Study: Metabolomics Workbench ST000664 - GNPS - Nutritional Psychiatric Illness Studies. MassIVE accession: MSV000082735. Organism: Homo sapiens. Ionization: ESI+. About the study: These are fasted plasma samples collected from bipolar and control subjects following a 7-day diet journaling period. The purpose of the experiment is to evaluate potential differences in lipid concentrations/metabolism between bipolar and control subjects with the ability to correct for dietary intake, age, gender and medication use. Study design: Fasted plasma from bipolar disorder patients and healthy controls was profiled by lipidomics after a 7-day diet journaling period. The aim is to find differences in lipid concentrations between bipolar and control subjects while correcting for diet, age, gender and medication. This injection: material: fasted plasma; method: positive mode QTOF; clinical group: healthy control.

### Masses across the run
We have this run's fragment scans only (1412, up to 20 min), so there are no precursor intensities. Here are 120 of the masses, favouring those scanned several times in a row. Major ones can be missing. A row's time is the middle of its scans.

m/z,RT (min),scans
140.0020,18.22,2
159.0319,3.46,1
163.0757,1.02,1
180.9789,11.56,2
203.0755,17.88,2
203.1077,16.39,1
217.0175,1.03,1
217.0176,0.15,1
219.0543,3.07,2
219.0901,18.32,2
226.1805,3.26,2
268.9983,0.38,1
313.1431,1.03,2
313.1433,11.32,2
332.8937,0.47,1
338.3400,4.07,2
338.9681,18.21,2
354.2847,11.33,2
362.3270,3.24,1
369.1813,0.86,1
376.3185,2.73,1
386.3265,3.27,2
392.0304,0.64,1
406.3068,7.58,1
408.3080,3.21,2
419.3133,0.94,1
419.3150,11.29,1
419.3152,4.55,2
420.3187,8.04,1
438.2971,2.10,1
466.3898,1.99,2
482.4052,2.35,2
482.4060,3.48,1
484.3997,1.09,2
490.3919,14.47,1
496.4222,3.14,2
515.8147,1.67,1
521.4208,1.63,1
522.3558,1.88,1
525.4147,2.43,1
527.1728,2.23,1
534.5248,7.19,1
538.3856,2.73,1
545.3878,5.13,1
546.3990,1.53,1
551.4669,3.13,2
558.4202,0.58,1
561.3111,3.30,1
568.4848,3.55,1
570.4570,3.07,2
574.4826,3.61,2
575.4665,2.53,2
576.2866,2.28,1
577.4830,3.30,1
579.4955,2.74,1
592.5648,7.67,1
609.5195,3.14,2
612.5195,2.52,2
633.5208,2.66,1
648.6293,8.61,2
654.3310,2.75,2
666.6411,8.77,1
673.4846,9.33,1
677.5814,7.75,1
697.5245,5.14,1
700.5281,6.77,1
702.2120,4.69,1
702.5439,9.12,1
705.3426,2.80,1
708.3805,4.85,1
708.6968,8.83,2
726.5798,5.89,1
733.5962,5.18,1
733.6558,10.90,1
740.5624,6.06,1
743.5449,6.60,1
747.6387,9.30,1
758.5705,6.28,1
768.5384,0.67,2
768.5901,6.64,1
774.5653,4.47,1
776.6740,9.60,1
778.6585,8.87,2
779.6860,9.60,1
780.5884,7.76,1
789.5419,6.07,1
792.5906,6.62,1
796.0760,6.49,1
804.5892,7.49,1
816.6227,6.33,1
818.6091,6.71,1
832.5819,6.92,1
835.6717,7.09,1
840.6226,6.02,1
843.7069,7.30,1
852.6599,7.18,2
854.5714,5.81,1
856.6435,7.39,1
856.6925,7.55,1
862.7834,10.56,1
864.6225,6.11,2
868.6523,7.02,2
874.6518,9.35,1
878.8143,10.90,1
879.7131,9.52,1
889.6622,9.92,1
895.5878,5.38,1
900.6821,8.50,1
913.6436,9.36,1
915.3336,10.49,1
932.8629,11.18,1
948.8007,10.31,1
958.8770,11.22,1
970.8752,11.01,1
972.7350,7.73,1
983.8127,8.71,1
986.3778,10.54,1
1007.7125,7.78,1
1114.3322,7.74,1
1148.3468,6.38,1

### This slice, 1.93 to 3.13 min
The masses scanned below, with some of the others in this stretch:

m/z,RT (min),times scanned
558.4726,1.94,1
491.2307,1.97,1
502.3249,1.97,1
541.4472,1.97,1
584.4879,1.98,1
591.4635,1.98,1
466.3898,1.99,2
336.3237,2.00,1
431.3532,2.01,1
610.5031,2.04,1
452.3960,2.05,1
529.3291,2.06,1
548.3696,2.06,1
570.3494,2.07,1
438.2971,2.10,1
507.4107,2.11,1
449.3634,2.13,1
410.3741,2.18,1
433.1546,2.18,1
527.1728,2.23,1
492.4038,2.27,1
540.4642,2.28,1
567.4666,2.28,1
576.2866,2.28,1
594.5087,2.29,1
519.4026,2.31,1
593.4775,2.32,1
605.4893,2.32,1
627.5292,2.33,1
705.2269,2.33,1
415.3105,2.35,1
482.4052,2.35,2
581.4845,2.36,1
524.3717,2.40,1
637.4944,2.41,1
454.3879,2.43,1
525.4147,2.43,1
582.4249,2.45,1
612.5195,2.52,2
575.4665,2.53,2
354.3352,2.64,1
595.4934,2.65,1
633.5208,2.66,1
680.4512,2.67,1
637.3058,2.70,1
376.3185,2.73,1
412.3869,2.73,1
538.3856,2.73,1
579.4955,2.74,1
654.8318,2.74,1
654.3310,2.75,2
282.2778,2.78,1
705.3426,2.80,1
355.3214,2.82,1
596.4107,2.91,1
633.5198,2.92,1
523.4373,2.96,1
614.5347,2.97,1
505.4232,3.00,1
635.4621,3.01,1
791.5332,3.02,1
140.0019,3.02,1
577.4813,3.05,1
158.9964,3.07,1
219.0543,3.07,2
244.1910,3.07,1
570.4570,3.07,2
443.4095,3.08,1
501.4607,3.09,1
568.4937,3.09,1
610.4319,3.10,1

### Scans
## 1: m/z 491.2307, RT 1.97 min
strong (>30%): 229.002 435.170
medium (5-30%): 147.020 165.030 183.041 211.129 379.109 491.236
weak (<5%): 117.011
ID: Ion formula probably C23H41O7P2+. Confidence 0.59.
Peaks:
- 491.236: precursor
- 435.170: C19H33O7P2+
- 379.109: C15H25O7P2+
- 229.002: C5H11O6P2+
- 165.030: C5H10O4P+
- 147.020: C5H8O3P+

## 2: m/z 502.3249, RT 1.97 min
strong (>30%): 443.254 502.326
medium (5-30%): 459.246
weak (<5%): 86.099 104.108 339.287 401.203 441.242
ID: Likely the lipid LPC O-16:1 (C24H50NO6P, [M+Na]+). Confidence 0.82.
Peaks:
- 502.326: precursor
- 443.254: C21H41NaO6P+
- 339.287: C19H40NaO3+
- 104.108: C5H14NO+

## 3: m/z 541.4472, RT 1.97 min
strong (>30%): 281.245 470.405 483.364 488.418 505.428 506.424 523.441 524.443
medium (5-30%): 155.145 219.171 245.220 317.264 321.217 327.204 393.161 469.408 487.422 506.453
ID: Ion formula probably C32H61O6+. A better scan would help confirm this.

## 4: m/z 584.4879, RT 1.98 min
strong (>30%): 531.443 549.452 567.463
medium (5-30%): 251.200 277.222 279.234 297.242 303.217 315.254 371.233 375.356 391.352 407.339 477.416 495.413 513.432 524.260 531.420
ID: Ion formula probably C34H66NO6+. Confidence 0.56.
Structure candidates for C34H62O6 [M+NH4]+, most likely first:
- murisolinone, CCCCCCCCCCCC(O)C1CCC(C(O)CCCCCCCCCCC2CC(CC(C)=O)C(=O)O2)O1 0.40
- other 0.60
Peaks:
- 567.463: C34H63O6+
- 549.452: C34H61O5+
- 531.443: C34H59O4+
- 513.432: C34H57O3+
- 477.416: C27H57O6+
- 407.339: C22H47O6+
- 315.254: C18H35O4+
- 303.217: C16H31O5+
- 297.242: C18H33O3+
- 279.234: C18H31O2+
- 251.200: C16H27O2+

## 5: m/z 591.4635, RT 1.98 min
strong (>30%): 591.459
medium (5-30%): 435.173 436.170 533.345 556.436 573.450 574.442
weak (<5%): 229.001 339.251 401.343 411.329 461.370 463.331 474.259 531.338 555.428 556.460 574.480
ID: Precursor loses NH3 to 574.442. No formula scored well. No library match.

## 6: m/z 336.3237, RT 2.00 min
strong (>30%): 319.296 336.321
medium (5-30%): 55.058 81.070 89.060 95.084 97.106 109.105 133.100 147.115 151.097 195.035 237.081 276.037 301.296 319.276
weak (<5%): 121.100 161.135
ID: Precursor loses NH3 to 319.296. Fragments with one fitting formula: 89.060 C4H9O2+, 81.070 C6H9+. No formula scored well. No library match.

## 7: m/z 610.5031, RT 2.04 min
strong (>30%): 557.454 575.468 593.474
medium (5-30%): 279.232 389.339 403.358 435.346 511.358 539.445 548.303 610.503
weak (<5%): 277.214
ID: Likely formula C36H64O6 ([M+NH4]+, ion C36H68NO6+). Confidence 0.98.
Peaks:
- 610.503: precursor
- 593.474: C36H65O6+
- 575.468: C36H63O5+
- 557.454: C36H61O4+
- 539.445: C36H59O3+
- 435.346: C27H47O4+
- 403.358: C27H47O2+
- 279.232: C18H31O2+

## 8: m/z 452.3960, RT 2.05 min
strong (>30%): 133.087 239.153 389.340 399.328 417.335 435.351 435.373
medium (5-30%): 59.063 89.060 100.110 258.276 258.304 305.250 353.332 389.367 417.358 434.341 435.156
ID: Precursor loses NH3 to 435.373, H2O + NH3 to 417.358. Fragments with one fitting formula: 89.060 C4H9O2+. Possible markers: 89.060 (polyethylene glycol unit). No formula scored well. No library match.

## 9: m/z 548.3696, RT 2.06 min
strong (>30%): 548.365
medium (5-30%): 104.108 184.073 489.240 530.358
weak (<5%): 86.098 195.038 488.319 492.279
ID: Lipid: LPC 20:2 (C28H54NO7P, [M+H]+).
Peaks:
- 530.358: C28H53NO6P+
- 184.073: C5H15NO4P+
- 104.108: C5H14NO+

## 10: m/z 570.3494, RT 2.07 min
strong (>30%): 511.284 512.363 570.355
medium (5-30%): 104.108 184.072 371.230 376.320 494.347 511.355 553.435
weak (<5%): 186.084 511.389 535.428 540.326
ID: Comes out with scan 9, and together they fit one molecule, C28H54NO7P, as [M+H]+ there and [M+Na]+ here. That would make the ion C28H54NNaO7P+.

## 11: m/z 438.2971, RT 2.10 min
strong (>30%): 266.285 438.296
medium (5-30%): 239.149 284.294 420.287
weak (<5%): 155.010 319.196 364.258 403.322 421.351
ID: Level 3: C21H44NO6P | [M+H]+ | LPE O-16:1 or isomer. Belongs to ether lysophosphatidylethanolamine.
Peaks:
- 438.296: precursor
- 420.287: C21H43NO5P+
- 284.294: C18H38NO+
- 266.285: C18H36N+
- 155.010: C3H8O5P+

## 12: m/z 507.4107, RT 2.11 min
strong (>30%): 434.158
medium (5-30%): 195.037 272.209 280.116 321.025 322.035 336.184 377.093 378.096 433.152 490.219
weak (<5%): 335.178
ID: Ion formula probably C30H55N2O4+. Another ion of the same compound would help confirm this. Much of the strong signal is not assigned to this ion.

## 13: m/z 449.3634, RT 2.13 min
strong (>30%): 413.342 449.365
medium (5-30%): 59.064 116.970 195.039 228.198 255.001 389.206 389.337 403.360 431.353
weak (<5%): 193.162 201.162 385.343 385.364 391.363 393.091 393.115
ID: Ion formula probably C28H49O4+. Confidence 0.56.
Peaks:
- 449.365: precursor
- 431.353: C28H47O3+
- 413.342: C28H45O2+
- 403.360: C27H47O2+

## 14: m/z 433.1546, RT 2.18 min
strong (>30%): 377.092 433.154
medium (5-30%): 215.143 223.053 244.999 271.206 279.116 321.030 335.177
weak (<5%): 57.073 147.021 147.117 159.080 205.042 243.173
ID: Precursor loses C4H8 to 377.092, H3PO4 to 335.177. Fragments with one fitting formula: 147.117 C11H15+. No formula scored well. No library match.

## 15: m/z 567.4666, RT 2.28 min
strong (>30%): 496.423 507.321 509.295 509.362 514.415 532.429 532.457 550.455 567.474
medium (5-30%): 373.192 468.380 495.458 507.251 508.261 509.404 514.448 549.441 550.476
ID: Precursor loses H2O + NH3 to 532.429. No formula scored well. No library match.

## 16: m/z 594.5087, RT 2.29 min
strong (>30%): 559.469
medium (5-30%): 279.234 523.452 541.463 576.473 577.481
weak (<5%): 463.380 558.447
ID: Ion formula probably C36H68NO5+. Another ion of the same compound would help confirm this. Confidence 0.77.
Peaks:
- 577.481: C36H65O5+
- 559.469: C36H63O4+
- 541.463: C36H61O3+
- 523.452: C36H59O2+
- 463.380: C29H51O4+
- 279.234: C18H31O2+

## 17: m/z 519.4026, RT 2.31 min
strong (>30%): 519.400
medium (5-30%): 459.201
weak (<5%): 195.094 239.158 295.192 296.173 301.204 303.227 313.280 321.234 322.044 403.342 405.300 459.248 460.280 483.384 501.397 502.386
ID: Precursor loses H2O to 501.397, 2 H2O to 483.384. No formula scored well. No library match.

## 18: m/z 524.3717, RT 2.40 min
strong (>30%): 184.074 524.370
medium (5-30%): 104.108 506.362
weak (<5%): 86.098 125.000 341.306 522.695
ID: LPC 18:0, C26H54NO7P, [M+H]+; lysophosphatidylcholine by its class-specific fragments.
Peaks:
- 524.370: precursor
- 506.362: C26H53NO6P+
- 341.306: C21H41O3+
- 184.074: C5H15NO4P+
- 125.000: C2H6O4P+
- 104.108: C5H14NO+

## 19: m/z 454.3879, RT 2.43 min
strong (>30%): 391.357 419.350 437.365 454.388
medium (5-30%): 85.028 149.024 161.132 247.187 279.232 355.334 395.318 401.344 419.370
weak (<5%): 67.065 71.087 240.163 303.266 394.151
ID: Ion formula probably C27H52NO4+. Confidence 0.80.
Peaks:
- 454.388: precursor
- 437.365: C27H49O4+
- 419.350: C27H47O3+
- 401.344: C27H45O2+
- 395.318: C24H43O4+
- 391.357: C26H47O2+
- 355.334: C26H43+
- 279.232: C18H31O2+
- 161.132: C12H17+
- 85.028: C4H5O2+

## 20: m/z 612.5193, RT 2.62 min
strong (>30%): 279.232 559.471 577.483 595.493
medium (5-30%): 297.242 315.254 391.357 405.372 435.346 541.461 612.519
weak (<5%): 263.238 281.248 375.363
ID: Likely formula C36H66O6 ([M+NH4]+, ion C36H70NO6+). Confidence 0.86.
Peaks:
- 612.519: precursor
- 595.493: C36H67O6+
- 577.483: C36H65O5+
- 559.471: C36H63O4+
- 541.461: C36H61O3+
- 405.372: C27H49O2+
- 391.357: C26H47O2+
- 375.363: C26H47O+
- 315.254: C18H35O4+
- 297.242: C18H33O3+
- 281.248: C18H33O2+
- 279.232: C18H31O2+
- 263.238: C18H31O+

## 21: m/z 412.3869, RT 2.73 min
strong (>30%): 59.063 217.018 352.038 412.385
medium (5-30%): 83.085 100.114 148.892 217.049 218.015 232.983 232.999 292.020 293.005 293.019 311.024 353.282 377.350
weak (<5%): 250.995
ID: Precursor loses H2O + NH3 to 377.350. Fragments with one fitting formula: 83.085 C6H11+. No formula scored well. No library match.

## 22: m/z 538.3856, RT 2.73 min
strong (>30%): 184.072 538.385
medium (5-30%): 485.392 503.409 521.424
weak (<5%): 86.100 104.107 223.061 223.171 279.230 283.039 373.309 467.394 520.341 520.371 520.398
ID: lysophosphatidylcholine; LPC 19:0; C27H56NO7P; [M+H]+.
Peaks:
- 538.385: precursor
- 373.309: C25H41O2+
- 223.171: C14H23O2+
- 184.072: C5H15NO4P+
- 104.107: C5H14NO+

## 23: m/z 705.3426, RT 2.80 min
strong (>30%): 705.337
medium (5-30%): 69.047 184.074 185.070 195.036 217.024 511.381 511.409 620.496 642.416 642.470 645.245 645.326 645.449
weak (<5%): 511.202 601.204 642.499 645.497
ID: Precursor loses C2H4O2 to 645.326. No formula scored well. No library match.

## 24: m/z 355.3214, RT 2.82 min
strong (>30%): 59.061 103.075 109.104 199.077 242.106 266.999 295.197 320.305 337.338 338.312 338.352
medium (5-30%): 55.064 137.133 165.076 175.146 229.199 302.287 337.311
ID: Ion formula probably C22H43O3+.

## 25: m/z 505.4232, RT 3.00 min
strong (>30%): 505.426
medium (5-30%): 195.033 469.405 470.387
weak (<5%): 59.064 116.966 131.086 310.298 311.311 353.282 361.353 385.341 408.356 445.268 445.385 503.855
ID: Precursor loses H2O + NH3 to 470.387, 2 H2O to 469.405. Fragments with one fitting formula: 131.086 C10H11+. No formula scored well. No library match.

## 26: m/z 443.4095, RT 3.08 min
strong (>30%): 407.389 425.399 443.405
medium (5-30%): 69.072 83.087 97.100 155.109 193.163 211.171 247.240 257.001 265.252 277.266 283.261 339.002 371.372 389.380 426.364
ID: Composition C27H55O4+; not identified further. Confidence 0.93.
Peaks:
- 425.399: C27H53O3+
- 407.389: C27H51O2+
- 389.380: C27H49O+
- 211.171: C13H23O2+
- 97.100: C7H13+
- 83.087: C6H11+

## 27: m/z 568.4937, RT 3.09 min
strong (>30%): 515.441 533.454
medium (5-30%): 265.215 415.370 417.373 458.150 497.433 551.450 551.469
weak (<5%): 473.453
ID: Likely formula C34H62O5 ([M+NH4]+, ion C34H66NO5+). A better scan would help confirm this. Confidence 0.84.
Peaks:
- 551.469: C34H63O5+
- 533.454: C34H61O4+
- 497.433: C34H57O2+
- 265.215: C17H29O2+

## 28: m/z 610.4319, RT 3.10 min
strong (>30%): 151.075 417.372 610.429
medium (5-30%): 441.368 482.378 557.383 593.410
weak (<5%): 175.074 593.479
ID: Likely formula C34H56O8 ([M+NH4]+, ion C34H60NO8+). Confidence 1.00. Class: Prenol lipids.
Structure candidates for C34H56O8 [M+NH4]+, most likely first:
- Cc1c(OC2OC(C(=O)O)C(O)C(O)C2O)cc2c(c1C)OC(C)(CCCC(C)CCCC(C)CCCC(C)C)CC2 (in silico) 0.19
- other 0.81
Peaks:
- 610.429: precursor
- 593.410: C34H57O8+
- 557.383: C34H53O6+
- 417.372: C28H49O2+
- 151.075: C9H11O2+

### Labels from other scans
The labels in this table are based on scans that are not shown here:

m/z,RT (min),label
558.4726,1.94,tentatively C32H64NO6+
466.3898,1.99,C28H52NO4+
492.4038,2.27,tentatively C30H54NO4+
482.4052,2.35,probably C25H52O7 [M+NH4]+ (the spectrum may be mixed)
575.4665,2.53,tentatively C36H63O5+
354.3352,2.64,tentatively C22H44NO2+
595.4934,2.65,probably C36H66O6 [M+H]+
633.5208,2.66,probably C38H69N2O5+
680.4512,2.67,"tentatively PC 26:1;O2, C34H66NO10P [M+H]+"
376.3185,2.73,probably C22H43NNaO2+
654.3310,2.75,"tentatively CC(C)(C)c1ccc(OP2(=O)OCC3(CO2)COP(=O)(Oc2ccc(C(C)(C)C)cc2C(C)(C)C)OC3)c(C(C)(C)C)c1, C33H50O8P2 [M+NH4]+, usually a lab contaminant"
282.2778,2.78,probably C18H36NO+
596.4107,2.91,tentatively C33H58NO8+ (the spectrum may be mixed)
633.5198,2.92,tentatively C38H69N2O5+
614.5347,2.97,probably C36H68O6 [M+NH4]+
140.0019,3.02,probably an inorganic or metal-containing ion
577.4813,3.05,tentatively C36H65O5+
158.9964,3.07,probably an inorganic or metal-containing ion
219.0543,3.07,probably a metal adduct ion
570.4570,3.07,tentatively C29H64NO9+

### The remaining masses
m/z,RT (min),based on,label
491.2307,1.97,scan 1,tentatively C23H41O7P2+
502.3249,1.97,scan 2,"likely LPC O-16:1, C24H50NO6P [M+Na]+"
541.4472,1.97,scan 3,tentatively C32H61O6+
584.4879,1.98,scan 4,tentatively C34H66NO6+
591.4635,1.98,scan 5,unknown
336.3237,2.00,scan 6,unknown
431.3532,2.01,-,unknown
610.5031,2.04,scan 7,probably C36H64O6 [M+NH4]+
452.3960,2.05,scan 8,unknown
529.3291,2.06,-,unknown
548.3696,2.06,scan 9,"LPC 20:2, C28H54NO7P [M+H]+"
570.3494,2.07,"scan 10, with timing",probably [M+Na]+ of the molecule that gives 548.3696 (LPC 20:2)
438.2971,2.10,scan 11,"tentatively LPE O-16:1 or an isomer, C21H44NO6P [M+H]+"
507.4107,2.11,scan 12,tentatively C30H55N2O4+ (the spectrum may be mixed)
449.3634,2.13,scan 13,tentatively C28H49O4+
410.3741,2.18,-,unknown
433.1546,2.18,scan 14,unknown
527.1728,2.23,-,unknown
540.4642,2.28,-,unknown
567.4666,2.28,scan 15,unknown
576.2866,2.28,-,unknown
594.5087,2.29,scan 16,tentatively C36H68NO5+
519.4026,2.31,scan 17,unknown
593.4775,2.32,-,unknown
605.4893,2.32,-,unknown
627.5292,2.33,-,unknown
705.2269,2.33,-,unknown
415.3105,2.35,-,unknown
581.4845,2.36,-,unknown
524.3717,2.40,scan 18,"LPC 18:0, C26H54NO7P [M+H]+"
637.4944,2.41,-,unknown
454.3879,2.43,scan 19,tentatively C27H52NO4+
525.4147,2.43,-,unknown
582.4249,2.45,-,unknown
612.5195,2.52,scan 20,probably C36H66O6 [M+NH4]+
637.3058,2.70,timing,"probably [M+H]+ of the molecule that gives 654.3310 (C33H50O8P2), usually a lab contaminant"
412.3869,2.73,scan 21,unknown
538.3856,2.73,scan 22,"LPC 19:0, C27H56NO7P [M+H]+"
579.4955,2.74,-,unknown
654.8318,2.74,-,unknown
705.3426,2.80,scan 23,unknown
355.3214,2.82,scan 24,tentatively C22H43O3+
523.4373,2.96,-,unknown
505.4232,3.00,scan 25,unknown
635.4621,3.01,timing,probably [M+K]+ of the molecule that gives 614.5347 (C36H68O6)
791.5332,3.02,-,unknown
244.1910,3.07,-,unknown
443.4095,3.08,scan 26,C27H55O4+
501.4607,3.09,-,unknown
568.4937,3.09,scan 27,probably C34H62O5 [M+NH4]+
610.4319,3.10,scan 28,probably C34H56O8 [M+NH4]+

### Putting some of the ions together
- At 2.06 min, 2 masses probably come from one molecule, LPC 20:2 (C28H54NO7P): 548.3696 [M+H]+ and 570.3494 [M+Na]+.
- At 2.75 min, 2 masses probably come from one molecule, tentatively CC(C)(C)c1ccc(OP2(=O)OCC3(CO2)COP(=O)(Oc2ccc(C(C)(C)C)cc2C(C)(C)C)OC3)c(C(C)(C)C)c1 (C33H50O8P2), usually a lab contaminant: 654.3310 [M+NH4]+ and 637.3058 [M+H]+.
- At 2.97 min, 2 masses probably come from one molecule, C36H68O6: 614.5347 [M+NH4]+ and 635.4621 [M+K]+.